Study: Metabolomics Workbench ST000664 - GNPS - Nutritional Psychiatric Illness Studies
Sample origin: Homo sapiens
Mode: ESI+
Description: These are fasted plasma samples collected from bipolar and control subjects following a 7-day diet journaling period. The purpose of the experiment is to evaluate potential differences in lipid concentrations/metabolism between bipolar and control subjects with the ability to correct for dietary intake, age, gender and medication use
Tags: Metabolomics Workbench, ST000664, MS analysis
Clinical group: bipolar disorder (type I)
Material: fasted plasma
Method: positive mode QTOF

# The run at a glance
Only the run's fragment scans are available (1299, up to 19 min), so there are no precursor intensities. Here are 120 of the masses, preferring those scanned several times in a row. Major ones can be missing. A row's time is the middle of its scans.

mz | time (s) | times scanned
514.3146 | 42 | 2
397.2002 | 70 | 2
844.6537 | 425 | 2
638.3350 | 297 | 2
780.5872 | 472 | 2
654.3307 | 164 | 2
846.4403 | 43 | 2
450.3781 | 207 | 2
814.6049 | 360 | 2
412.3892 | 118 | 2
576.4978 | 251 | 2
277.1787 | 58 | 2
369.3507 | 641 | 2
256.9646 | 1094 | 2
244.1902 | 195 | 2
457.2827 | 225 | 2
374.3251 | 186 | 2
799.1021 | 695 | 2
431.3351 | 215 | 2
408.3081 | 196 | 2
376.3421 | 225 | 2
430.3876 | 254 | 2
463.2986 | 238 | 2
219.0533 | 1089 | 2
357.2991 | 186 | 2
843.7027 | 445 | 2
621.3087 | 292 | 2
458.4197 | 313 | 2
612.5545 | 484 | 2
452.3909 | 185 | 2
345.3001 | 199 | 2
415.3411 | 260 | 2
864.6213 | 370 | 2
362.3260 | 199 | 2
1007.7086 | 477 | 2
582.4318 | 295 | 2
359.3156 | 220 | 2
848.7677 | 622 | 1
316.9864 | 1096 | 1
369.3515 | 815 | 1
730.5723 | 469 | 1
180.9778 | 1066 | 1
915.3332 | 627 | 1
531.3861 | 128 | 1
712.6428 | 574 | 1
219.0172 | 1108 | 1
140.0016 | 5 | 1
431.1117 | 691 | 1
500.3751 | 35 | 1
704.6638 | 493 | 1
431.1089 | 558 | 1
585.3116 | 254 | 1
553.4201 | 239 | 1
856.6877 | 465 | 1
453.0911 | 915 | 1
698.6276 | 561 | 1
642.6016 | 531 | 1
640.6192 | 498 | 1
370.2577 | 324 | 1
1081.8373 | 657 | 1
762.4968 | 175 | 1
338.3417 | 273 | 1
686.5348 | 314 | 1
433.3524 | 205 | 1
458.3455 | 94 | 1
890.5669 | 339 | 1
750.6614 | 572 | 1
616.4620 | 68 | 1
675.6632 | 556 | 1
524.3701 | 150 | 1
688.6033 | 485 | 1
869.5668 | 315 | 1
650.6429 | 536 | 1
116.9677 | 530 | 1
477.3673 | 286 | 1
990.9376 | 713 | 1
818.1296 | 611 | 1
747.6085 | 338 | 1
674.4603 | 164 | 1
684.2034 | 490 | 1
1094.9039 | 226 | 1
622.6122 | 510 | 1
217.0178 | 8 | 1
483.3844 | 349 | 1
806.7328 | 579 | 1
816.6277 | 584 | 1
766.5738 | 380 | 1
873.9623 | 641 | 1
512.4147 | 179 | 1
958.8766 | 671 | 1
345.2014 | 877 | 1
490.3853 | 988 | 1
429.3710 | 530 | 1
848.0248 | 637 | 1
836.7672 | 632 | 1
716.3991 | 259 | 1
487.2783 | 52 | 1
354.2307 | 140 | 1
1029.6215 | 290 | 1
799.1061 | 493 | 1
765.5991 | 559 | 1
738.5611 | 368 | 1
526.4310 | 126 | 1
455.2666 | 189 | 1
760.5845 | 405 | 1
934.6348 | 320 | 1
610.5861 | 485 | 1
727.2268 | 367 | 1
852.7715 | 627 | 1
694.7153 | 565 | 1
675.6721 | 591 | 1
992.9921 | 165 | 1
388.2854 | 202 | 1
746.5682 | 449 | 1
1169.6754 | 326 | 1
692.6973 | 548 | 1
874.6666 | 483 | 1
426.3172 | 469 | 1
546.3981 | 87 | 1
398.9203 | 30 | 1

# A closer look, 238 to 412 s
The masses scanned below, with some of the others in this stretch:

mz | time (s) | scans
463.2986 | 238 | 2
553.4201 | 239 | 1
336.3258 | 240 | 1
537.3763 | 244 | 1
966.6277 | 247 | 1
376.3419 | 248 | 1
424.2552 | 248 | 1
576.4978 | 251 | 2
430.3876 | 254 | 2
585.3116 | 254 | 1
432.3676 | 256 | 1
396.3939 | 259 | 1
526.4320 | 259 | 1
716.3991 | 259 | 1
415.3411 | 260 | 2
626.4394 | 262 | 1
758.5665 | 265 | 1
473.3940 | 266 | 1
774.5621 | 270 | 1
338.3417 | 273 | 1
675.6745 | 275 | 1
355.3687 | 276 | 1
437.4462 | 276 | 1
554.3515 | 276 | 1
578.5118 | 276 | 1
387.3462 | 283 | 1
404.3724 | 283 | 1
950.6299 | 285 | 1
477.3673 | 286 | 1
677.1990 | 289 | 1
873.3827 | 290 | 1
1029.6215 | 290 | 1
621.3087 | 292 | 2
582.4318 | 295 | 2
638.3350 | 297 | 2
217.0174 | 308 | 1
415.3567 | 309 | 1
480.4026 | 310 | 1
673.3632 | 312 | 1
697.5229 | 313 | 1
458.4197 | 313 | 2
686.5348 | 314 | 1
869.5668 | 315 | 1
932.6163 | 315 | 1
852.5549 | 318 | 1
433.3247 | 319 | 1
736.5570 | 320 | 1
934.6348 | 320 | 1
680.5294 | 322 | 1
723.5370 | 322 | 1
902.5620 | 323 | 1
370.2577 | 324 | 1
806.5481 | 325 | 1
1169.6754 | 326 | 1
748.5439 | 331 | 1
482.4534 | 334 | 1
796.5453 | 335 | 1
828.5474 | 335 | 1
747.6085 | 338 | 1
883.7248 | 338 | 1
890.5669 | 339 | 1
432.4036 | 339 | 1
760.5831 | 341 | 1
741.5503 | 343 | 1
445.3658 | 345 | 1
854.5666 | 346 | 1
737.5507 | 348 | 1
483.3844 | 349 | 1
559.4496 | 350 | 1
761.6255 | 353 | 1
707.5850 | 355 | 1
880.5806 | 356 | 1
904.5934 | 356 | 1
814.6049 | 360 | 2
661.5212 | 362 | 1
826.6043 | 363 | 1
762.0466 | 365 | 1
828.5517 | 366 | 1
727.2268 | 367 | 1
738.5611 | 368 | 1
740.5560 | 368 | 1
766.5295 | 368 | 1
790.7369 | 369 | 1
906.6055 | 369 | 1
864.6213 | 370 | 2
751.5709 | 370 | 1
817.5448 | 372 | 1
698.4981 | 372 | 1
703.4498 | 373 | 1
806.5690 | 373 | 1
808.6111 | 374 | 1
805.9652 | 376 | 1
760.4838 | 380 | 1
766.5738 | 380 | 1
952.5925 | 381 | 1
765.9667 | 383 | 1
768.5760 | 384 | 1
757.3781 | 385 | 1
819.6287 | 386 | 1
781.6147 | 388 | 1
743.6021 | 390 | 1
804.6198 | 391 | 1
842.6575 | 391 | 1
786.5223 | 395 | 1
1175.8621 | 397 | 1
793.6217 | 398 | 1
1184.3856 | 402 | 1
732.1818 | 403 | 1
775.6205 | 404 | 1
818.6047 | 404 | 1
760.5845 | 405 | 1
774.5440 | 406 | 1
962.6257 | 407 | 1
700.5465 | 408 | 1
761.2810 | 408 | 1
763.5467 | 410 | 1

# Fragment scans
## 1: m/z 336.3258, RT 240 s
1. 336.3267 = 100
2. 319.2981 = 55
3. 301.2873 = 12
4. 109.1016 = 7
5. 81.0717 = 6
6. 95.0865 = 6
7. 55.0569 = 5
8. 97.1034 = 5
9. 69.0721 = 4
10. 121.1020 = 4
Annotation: Composition C22H42NO+; not identified further.
Peak assignments:
  m/z 95.0865 C7H11+
  m/z 109.1016 C8H13+
  m/z 121.1020 C9H13+
  m/z 319.2981 C22H39O+ loss of NH3
  m/z 336.3267 precursor

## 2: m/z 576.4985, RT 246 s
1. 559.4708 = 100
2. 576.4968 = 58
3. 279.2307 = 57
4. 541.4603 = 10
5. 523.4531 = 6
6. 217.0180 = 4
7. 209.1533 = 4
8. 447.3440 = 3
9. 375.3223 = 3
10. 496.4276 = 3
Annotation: Ion C36H66NO4+, likely [M+NH4]+ of C36H62O4; structure open. Likely class: Fatty Acyls.
Peak assignments:
  m/z 279.2307 C18H31O2+
  m/z 523.4531 C36H59O2+ loss of 2 H2O + NH3
  m/z 541.4603 C36H61O3+ loss of H2O + NH3
  m/z 559.4708 C36H63O4+ loss of NH3
  m/z 576.4968 precursor

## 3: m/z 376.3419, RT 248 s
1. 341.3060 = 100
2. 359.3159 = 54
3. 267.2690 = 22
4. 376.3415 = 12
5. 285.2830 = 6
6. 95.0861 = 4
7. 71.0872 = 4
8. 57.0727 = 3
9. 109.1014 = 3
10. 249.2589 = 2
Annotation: Ion C21H46NO4+, likely [M+NH4]+ of C21H42O4; structure open. Likely class: Glycerolipids.
Peak assignments:
  m/z 267.2690 C18H35O+
  m/z 341.3060 C21H41O3+ loss of H2O + NH3
  m/z 359.3159 C21H43O4+ loss of NH3
  m/z 376.3415 precursor

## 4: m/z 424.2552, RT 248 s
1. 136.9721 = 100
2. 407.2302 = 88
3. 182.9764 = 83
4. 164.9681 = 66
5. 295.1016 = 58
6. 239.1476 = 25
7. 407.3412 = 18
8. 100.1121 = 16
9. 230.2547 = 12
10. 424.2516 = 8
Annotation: Precursor loses NH3 to 407.2302. Fragments with one fitting formula: 100.1121 C6H14N+.

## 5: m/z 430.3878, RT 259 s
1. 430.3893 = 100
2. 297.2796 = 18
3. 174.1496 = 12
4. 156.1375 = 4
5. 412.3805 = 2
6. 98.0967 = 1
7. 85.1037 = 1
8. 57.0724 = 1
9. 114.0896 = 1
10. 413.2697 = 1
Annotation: Ion C25H52NO4+, likely [M+H]+ of C25H51NO4; structure open.
Ranked candidates for C25H51NO4 [M+H]+:
  CCCCCCCCCCCCCCCC(=O)OC(C)CN(CC(C)O)CC(C)O (in silico): 0.17
  not listed: 0.83
Peak assignments:
  m/z 98.0967 C6H12N+
  m/z 174.1496 C9H20NO2+
  m/z 297.2796 C19H37O2+
  m/z 412.3805 C25H50NO3+ loss of H2O
  m/z 430.3893 precursor

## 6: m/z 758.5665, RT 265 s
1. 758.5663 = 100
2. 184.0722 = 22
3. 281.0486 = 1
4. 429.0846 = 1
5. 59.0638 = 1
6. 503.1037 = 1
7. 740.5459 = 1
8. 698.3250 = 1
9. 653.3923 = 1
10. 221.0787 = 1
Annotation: Fragments are those of a phosphatidylcholine. Mass fits PC 34:2, C42H80NO8P, as [M+H]+.

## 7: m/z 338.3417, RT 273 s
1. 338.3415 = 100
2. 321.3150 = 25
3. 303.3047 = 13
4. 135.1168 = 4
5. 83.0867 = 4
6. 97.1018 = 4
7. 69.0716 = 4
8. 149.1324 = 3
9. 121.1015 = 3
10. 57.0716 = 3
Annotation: Composition C22H44NO+; not identified further. Likely class: Fatty Acyls.
Peak assignments:
  m/z 97.1018 C7H13+
  m/z 121.1015 C9H13+
  m/z 135.1168 C10H15+
  m/z 149.1324 C11H17+
  m/z 303.3047 C22H39+ loss of H2O + NH3
  m/z 321.3150 C22H41O+ loss of NH3
  m/z 338.3415 precursor

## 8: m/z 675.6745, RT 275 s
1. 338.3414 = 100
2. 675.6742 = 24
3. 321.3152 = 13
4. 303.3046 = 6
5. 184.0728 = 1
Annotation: Composition C44H87N2O2+; not identified further. Likely class: Fatty Acyls.
Peak assignments:
  m/z 303.3046 C22H39+
  m/z 321.3152 C22H41O+
  m/z 338.3414 C22H44NO+
  m/z 675.6742 precursor

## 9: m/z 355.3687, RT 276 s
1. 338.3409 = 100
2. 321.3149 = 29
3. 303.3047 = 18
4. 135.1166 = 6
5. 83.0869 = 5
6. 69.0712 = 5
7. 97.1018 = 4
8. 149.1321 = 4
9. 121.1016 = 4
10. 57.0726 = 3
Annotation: Ion formula probably C22H47N2O+.
Peak assignments:
  m/z 97.1018 C7H13+
  m/z 135.1166 C10H15+
  m/z 149.1321 C11H17+
  m/z 338.3409 C22H44NO+ loss of NH3

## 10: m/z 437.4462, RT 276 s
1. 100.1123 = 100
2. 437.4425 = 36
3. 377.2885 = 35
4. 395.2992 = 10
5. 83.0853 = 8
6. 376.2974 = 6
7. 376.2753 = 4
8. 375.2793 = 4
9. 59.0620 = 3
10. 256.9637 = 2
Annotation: Ion C28H57N2O+, likely [M+H]+ of C28H56N2O; structure open.
Peak assignments:
  m/z 83.0853 C6H11+
  m/z 100.1123 C6H14N+
  m/z 437.4425 precursor

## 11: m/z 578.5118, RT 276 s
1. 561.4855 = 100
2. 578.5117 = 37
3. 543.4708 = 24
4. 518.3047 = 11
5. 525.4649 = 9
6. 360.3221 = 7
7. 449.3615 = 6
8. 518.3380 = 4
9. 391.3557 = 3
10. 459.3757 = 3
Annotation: Ion C36H68NO4+, likely [M+NH4]+ of C36H64O4; structure open. Likely class: Fatty Acyls.
Peak assignments:
  m/z 449.3615 C28H49O4+
  m/z 525.4649 C36H61O2+ loss of 2 H2O + NH3
  m/z 561.4855 C36H65O4+ loss of NH3
  m/z 578.5117 precursor

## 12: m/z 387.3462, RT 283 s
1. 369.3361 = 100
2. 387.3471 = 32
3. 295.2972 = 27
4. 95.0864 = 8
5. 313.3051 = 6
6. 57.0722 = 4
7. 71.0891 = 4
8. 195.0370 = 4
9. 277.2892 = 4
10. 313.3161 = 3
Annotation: Composition C23H47O4+; not identified further. Another ion of the same compound would help confirm this.
Peak assignments:
  m/z 95.0864 C7H11+
  m/z 369.3361 C23H45O3+ loss of H2O
  m/z 387.3471 precursor

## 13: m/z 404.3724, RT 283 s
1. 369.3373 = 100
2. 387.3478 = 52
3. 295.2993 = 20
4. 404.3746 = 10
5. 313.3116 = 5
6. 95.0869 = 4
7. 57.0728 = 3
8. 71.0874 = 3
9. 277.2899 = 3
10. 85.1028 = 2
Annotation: Tentatively the lipid MG 20:0 (C23H46O4, [M+NH4]+).
Peak assignments:
  m/z 295.2993 C20H39O+
  m/z 313.3116 C20H41O2+ loss of C3H9NO2
  m/z 369.3373 C23H45O3+ loss of H2O + NH3
  m/z 387.3478 C23H47O4+ loss of NH3
  m/z 404.3746 precursor

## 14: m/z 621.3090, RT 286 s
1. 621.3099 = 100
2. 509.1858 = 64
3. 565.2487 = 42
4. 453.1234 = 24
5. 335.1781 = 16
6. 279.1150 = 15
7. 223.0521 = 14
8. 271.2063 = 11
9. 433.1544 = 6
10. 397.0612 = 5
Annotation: Ion C33H51O7P2+, likely [M+H]+ of C33H50O7P2; structure open. Likely class: Benzene and substituted derivatives.
Peak assignments:
  m/z 223.0521 C11H12O3P+
  m/z 271.2063 C19H27O+
  m/z 279.1150 C15H20O3P+
  m/z 397.0612 C17H19O7P2+
  m/z 433.1544 C19H31O7P2+
  m/z 453.1234 C21H27O7P2+
  m/z 509.1858 C25H35O7P2+
  m/z 565.2487 C29H43O7P2+ loss of C4H8
  m/z 621.3099 precursor

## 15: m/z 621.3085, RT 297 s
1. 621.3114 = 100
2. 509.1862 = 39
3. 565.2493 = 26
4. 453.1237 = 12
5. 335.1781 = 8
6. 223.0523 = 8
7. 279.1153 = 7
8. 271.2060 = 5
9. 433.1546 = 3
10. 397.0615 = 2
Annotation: Ion C33H51O7P2+, likely [M+H]+ of C33H50O7P2; structure open. Likely class: Benzene and substituted derivatives.
Peak assignments:
  m/z 223.0523 C11H12O3P+
  m/z 271.2060 C19H27O+
  m/z 279.1153 C15H20O3P+
  m/z 397.0615 C17H19O7P2+
  m/z 433.1546 C19H31O7P2+
  m/z 453.1237 C21H27O7P2+
  m/z 509.1862 C25H35O7P2+
  m/z 565.2493 C29H43O7P2+ loss of C4H8
  m/z 621.3114 precursor

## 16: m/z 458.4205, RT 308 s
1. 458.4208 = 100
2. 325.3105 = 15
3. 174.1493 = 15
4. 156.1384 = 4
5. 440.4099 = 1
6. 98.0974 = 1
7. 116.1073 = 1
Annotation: Ion C27H56NO4+, likely [M+H]+ of C27H55NO4; structure open. Likely class: Fatty Acyls.
Ranked candidates for C27H55NO4 [M+H]+:
  CCCCCCCCCCCCCCCCCC(=O)OC(C)CN(CC(C)O)CC(C)O (in silico): 0.10
  not listed: 0.90
Peak assignments:
  m/z 98.0974 C6H12N+
  m/z 156.1384 C9H18NO+
  m/z 174.1493 C9H20NO2+
  m/z 325.3105 C21H41O2+
  m/z 440.4099 C27H54NO3+ loss of H2O
  m/z 458.4208 precursor

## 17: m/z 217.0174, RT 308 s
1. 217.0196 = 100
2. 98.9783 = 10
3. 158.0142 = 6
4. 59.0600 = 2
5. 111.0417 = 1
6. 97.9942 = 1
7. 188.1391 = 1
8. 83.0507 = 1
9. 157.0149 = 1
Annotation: Reads as iron adduct ion (FeC10H11NO+).

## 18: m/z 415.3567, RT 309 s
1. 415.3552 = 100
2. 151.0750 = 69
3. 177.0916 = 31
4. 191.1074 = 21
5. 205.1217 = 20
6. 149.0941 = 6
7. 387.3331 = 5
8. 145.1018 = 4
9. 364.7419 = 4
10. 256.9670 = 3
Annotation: Composition C28H47O2+; not identified further.
Ranked candidates for C28H46O2 [M+H]+:
  CC(C)=CCCC(C)CCCC(C)CCCC1(C)CCc2cc(O)c(C)c(C)c2O1: 0.15
  CC(C)=CCCC(C)CCCC(C)CCCC1(C)CCc2c(C)c(O)cc(C)c2O1: 0.07
  not listed: 0.78
Peak assignments:
  m/z 145.1018 C11H13+
  m/z 151.0750 C9H11O2+
  m/z 177.0916 C11H13O2+
  m/z 191.1074 C12H15O2+
  m/z 205.1217 C13H17O2+
  m/z 415.3552 precursor

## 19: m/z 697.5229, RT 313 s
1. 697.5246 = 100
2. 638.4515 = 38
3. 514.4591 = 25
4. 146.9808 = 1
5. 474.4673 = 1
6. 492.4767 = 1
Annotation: [M+Na]+ of SM 32:1;O2, C37H75N2O6P.
Peak assignments:
  m/z 514.4591 C32H61NNaO2+
  m/z 638.4515 C34H66NNaO6P+ loss of C3H9N
  m/z 697.5246 precursor

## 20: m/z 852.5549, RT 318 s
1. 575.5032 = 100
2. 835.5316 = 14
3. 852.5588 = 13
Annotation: Ion C43H83NO13P+, likely [M+NH4]+ of C43H79O13P; structure open. Likely class: Glycerophospholipids.
Peak assignments:
  m/z 575.5032 C37H67O4+
  m/z 835.5316 C43H80O13P+ loss of NH3
  m/z 852.5588 precursor

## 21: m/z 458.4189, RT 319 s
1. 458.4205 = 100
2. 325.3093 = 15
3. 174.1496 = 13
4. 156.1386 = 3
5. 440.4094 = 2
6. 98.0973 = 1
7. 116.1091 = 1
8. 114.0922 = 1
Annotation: Ion C27H56NO4+, likely [M+H]+ of C27H55NO4; structure open. Likely class: Fatty Acyls.
Ranked candidates for C27H55NO4 [M+H]+:
  CCCCCCCCCCCCCCCCCC(=O)OC(C)CN(CC(C)O)CC(C)O (in silico): 0.10
  not listed: 0.90
Peak assignments:
  m/z 98.0973 C6H12N+
  m/z 156.1386 C9H18NO+
  m/z 174.1496 C9H20NO2+
  m/z 325.3093 C21H41O2+
  m/z 440.4094 C27H54NO3+ loss of H2O
  m/z 458.4205 precursor

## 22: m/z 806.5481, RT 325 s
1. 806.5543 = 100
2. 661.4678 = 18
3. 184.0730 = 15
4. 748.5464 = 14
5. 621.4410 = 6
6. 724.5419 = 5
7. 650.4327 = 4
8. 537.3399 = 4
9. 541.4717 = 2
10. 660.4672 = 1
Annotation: Ion formula probably C42H81NO11P+.
Peak assignments:
  m/z 184.0730 C5H15NO4P+
  m/z 748.5464 C40H79NO9P+ loss of C2H2O2
  m/z 806.5543 precursor

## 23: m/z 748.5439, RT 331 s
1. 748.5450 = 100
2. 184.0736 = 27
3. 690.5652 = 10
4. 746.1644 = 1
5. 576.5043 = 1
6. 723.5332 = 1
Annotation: Ion formula probably C40H79NO9P+.
Peak assignments:
  m/z 184.0736 C5H15NO4P+
  m/z 748.5450 precursor

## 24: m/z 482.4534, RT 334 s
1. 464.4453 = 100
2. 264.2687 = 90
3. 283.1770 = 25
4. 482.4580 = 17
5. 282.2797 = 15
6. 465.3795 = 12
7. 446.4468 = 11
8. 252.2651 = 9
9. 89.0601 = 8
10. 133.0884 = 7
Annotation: The fragments point to ceramide: Cer 18:1;O2/12:0, C30H59NO3, [M+H]+.
Peak assignments:
  m/z 264.2687 C18H34N+
  m/z 282.2797 C18H36NO+
  m/z 464.4453 C30H58NO2+ loss of H2O
  m/z 482.4580 precursor

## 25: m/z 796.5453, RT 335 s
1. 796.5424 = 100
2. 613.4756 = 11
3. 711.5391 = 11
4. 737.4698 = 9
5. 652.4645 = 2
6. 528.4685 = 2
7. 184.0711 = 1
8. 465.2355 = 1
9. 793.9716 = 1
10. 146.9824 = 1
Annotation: [M+Na]+ of PC 34:2;O, C42H80NO9P.
Peak assignments:
  m/z 146.9824 C2H5NaO4P+
  m/z 465.2355 C23H39NaO6P+
  m/z 737.4698 C39H71NaO9P+ loss of C3H9N
  m/z 796.5424 precursor

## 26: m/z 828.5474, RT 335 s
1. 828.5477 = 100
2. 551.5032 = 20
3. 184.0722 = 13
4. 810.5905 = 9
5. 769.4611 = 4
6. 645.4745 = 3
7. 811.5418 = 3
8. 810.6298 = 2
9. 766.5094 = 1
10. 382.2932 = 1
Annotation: Level 3: PC 40:9 | C48H78NO8P | [M+H]+.
Peak assignments:
  m/z 551.5032 C35H67O4+
  m/z 828.5477 precursor

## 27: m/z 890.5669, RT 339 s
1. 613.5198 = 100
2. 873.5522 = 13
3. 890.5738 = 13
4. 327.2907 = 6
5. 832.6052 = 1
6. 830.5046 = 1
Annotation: Ion C46H85NO13P+, likely [M+NH4]+ of C46H81O13P; structure open. Likely class: Glycerophospholipids.
Peak assignments:
  m/z 327.2907 C20H39O3+
  m/z 613.5198 C40H69O4+
  m/z 873.5522 C46H82O13P+ loss of NH3
  m/z 890.5738 precursor

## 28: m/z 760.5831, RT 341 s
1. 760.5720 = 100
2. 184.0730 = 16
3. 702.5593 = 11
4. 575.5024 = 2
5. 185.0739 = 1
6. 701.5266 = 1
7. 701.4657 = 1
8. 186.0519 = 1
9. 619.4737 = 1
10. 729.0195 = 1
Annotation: [M+H]+ of PC 34:1, C42H82NO8P (rule-based lipid annotation).
Peak assignments:
  m/z 184.0730 C5H15NO4P+
  m/z 186.0519 C4H13NO5P+
  m/z 575.5024 C37H67O4+
  m/z 619.4737 C34H68O7P+

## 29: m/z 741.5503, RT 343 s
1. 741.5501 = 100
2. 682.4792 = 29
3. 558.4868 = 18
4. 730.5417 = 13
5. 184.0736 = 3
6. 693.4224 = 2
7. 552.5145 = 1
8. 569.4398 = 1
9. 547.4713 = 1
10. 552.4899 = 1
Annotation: Ion C39H79N2NaO7P+, likely [M+Na]+ of C39H79N2O7P; structure open. Likely class: Sphingolipids.
Peak assignments:
  m/z 682.4792 C36H70NNaO7P+ loss of C3H9N
  m/z 741.5501 precursor

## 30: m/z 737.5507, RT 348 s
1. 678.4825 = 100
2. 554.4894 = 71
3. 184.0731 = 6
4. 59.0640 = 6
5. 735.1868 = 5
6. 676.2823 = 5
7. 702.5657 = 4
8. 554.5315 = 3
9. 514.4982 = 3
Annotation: Ion C40H79N2NaO6P+, likely [M+Na]+ of C40H79N2O6P; structure open.
Peak assignments:
  m/z 554.4894 C35H65NNaO2+
  m/z 678.4825 C37H70NNaO6P+ loss of C3H9N

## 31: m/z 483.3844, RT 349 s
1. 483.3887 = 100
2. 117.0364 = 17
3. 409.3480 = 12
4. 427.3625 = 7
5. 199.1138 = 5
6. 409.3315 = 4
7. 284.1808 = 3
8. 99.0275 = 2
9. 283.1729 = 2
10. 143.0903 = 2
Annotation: Formula candidates: C29H55O3S+ 0.46.

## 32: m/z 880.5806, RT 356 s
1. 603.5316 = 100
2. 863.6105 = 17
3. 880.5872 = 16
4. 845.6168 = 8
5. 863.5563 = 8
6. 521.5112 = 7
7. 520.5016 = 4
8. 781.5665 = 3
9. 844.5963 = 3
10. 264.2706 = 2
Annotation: Ion formula probably C45H87NO13P+.

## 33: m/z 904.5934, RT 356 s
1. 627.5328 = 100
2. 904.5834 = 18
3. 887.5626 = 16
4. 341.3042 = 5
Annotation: Ion C47H87NO13P+, likely [M+NH4]+ of C47H83O13P; structure open. Likely class: Glycerophospholipids.
Peak assignments:
  m/z 341.3042 C21H41O3+
  m/z 627.5328 C41H71O4+
  m/z 887.5626 C47H84O13P+ loss of NH3
  m/z 904.5834 precursor

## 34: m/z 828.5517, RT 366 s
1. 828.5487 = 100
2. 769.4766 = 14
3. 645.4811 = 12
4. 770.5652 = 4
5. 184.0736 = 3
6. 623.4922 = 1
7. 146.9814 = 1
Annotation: Ion C46H80NNaO8P+, likely [M+Na]+ of C46H80NO8P; structure open. Likely class: Glycerophospholipids.
Peak assignments:
  m/z 769.4766 C43H71NaO8P+ loss of C3H9N
  m/z 828.5487 precursor

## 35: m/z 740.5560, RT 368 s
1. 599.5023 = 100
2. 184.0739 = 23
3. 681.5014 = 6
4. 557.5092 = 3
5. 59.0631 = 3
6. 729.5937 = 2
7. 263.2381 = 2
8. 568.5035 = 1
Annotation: Composition C42H79NO7P+; not identified further.
Peak assignments:
  m/z 184.0739 C5H15NO4P+
  m/z 599.5023 C39H67O4+

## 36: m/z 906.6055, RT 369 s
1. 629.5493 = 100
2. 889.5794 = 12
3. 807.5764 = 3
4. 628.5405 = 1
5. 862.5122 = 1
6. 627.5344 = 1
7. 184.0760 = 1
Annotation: phosphatidylinositol; PI 38:3; C47H85O13P; [M+NH4]+.
Peak assignments:
  m/z 629.5493 C41H73O4+
  m/z 889.5794 C47H86O13P+ loss of NH3

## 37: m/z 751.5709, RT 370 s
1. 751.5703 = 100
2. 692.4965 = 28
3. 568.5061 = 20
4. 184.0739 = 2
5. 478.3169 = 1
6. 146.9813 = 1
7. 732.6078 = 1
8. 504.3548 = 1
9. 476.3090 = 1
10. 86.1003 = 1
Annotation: [M+Na]+ of SM 36:2;O2, C41H81N2O6P.
Peak assignments:
  m/z 568.5061 C36H67NNaO2+
  m/z 692.4965 C38H72NNaO6P+ loss of C3H9N
  m/z 751.5703 precursor

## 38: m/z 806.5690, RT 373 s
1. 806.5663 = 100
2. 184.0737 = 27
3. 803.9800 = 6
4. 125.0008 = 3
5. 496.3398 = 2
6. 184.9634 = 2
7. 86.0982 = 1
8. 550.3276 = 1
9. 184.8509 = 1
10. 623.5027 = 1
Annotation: Level 3: PC 38:6 | C46H80NO8P | [M+H]+.
Peak assignments:
  m/z 125.0008 C2H6O4P+
  m/z 184.0737 C5H15NO4P+
  m/z 806.5663 precursor

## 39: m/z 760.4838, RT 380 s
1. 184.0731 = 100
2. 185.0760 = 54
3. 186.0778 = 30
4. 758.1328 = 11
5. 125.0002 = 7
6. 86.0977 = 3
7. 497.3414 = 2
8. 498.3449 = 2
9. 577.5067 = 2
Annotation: Ion formula probably C41H72NNaO8P+.

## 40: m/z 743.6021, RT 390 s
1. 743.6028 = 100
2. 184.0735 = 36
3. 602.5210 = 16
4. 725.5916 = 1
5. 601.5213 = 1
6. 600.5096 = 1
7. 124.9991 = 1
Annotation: sphingomyelin; SM 37:2;O2; C42H83N2O6P; [M+H]+.
Peak assignments:
  m/z 184.0735 C5H15NO4P+
  m/z 743.6028 precursor

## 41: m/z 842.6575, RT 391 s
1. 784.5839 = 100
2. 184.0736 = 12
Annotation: Ion C48H93NO8P+, likely [M+H]+ of C48H92NO8P; structure open. Likely class: Glycerophospholipids.
Peak assignments:
  m/z 184.0736 C5H15NO4P+
  m/z 784.5839 C44H83NO8P+ loss of C4H10

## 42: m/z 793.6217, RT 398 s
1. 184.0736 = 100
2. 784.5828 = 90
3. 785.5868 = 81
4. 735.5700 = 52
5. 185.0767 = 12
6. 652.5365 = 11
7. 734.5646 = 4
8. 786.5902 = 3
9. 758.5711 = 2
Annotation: Tentatively the lipid SM 41:5;O2 (C46H85N2O6P, [M+H]+).

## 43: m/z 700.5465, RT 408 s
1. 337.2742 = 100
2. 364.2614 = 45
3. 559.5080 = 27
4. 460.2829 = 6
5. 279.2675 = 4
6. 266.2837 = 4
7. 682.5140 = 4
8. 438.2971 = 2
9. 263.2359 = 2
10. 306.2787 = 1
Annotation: Formula candidates: C43H74NO6+ 0.32.

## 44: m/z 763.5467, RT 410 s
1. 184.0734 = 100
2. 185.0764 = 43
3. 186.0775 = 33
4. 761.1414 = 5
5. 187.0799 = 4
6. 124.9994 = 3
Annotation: Ion formula probably C44H77NO7P+. What was isolated is the M+1 isotope of that ion.

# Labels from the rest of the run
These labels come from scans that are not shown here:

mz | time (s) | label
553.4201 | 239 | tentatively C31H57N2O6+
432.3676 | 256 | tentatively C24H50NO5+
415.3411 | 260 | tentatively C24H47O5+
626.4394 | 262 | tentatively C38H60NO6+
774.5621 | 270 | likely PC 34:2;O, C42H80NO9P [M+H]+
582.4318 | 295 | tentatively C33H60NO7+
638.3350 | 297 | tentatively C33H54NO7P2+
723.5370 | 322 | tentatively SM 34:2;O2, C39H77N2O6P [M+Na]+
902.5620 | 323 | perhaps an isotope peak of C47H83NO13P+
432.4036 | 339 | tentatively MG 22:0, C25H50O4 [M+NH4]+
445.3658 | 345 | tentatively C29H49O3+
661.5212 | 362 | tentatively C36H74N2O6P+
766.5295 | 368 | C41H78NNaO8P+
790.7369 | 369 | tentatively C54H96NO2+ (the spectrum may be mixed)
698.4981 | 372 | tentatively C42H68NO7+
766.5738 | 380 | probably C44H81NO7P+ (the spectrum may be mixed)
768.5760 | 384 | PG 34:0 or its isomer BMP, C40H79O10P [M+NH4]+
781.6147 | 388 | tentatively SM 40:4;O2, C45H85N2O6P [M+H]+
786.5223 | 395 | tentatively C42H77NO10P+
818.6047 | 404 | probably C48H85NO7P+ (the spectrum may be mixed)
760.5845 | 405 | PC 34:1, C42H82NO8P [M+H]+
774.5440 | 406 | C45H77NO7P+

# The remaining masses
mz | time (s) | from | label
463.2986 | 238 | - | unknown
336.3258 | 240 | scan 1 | C22H42NO+
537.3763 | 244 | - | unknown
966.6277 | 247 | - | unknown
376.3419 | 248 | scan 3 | probably C21H42O4 [M+NH4]+
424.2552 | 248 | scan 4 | unknown
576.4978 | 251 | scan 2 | probably C36H62O4 [M+NH4]+
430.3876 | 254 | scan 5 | probably C25H51NO4 [M+H]+
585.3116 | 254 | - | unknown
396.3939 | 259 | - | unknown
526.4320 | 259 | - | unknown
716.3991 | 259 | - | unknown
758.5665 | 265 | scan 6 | PC 34:2, C42H80NO8P [M+H]+
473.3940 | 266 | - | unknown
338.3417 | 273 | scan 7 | C22H44NO+
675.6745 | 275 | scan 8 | C44H87N2O2+
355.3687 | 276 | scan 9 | tentatively C22H47N2O+
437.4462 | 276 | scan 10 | probably C28H56N2O [M+H]+
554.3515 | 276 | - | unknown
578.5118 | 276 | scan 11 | probably C36H64O4 [M+NH4]+
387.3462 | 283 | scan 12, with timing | probably [M+H]+ of the molecule that gives 404.3724 (tentatively MG 20:0)
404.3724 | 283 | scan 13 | tentatively MG 20:0, C23H46O4 [M+NH4]+
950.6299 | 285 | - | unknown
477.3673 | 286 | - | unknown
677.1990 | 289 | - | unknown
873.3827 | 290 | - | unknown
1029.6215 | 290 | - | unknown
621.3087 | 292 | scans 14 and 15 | probably C33H50O7P2 [M+H]+
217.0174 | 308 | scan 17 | probably an iron adduct ion
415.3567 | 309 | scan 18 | C28H47O2+
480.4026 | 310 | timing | probably [M+Na]+ of the molecule that gives 458.4197 (C27H55NO4)
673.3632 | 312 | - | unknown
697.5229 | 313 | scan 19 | SM 32:1;O2, C37H75N2O6P [M+Na]+
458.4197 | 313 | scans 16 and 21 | probably C27H55NO4 [M+H]+
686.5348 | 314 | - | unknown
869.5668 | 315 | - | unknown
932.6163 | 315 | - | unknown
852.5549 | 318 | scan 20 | probably C43H79O13P [M+NH4]+
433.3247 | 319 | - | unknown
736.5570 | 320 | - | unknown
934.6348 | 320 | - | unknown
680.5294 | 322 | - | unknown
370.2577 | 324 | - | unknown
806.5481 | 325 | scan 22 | tentatively C42H81NO11P+
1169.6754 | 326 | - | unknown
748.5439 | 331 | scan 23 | tentatively C40H79NO9P+
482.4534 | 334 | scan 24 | Cer 18:1;O2/12:0, C30H59NO3 [M+H]+
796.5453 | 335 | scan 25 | PC 34:2;O, C42H80NO9P [M+Na]+
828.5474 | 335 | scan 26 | PC 40:9, C48H78NO8P [M+H]+
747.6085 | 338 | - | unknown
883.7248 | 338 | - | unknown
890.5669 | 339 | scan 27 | probably C46H81O13P [M+NH4]+
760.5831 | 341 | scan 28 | PC 34:1, C42H82NO8P [M+H]+
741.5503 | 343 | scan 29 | probably C39H79N2O7P [M+Na]+
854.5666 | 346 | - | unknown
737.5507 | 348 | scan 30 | probably C40H79N2O6P [M+Na]+
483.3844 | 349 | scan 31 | unknown
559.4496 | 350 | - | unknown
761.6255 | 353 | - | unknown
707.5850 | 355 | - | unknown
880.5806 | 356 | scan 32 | tentatively C45H87NO13P+
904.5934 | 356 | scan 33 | probably C47H83O13P [M+NH4]+
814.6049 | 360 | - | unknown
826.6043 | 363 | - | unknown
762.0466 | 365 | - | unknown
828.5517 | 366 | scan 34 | probably C46H80NO8P [M+Na]+
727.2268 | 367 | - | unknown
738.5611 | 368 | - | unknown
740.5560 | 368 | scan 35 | C42H79NO7P+
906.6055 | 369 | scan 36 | PI 38:3, C47H85O13P [M+NH4]+
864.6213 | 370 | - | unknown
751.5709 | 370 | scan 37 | SM 36:2;O2, C41H81N2O6P [M+Na]+
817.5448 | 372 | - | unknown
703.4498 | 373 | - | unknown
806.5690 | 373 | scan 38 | PC 38:6, C46H80NO8P [M+H]+
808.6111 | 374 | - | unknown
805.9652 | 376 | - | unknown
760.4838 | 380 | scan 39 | tentatively C41H72NNaO8P+
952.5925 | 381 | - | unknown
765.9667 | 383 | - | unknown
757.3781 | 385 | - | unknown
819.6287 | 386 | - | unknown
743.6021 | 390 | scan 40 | SM 37:2;O2, C42H83N2O6P [M+H]+
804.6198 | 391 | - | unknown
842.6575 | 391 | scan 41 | probably C48H92NO8P [M+H]+
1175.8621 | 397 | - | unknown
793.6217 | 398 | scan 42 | tentatively SM 41:5;O2, C46H85N2O6P [M+H]+
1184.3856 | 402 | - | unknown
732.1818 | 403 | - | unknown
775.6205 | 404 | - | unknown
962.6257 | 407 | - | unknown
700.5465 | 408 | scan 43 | unknown
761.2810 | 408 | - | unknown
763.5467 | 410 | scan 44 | perhaps an isotope peak of C44H77NO7P+

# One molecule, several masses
- At 283 s, 2 masses probably come from one molecule, tentatively MG 20:0 (C23H46O4): 404.3724 [M+NH4]+ and 387.3462 [M+H]+.
- At 313 s, 2 masses probably come from one molecule, C27H55NO4: 458.4197 [M+H]+ and 480.4026 [M+Na]+.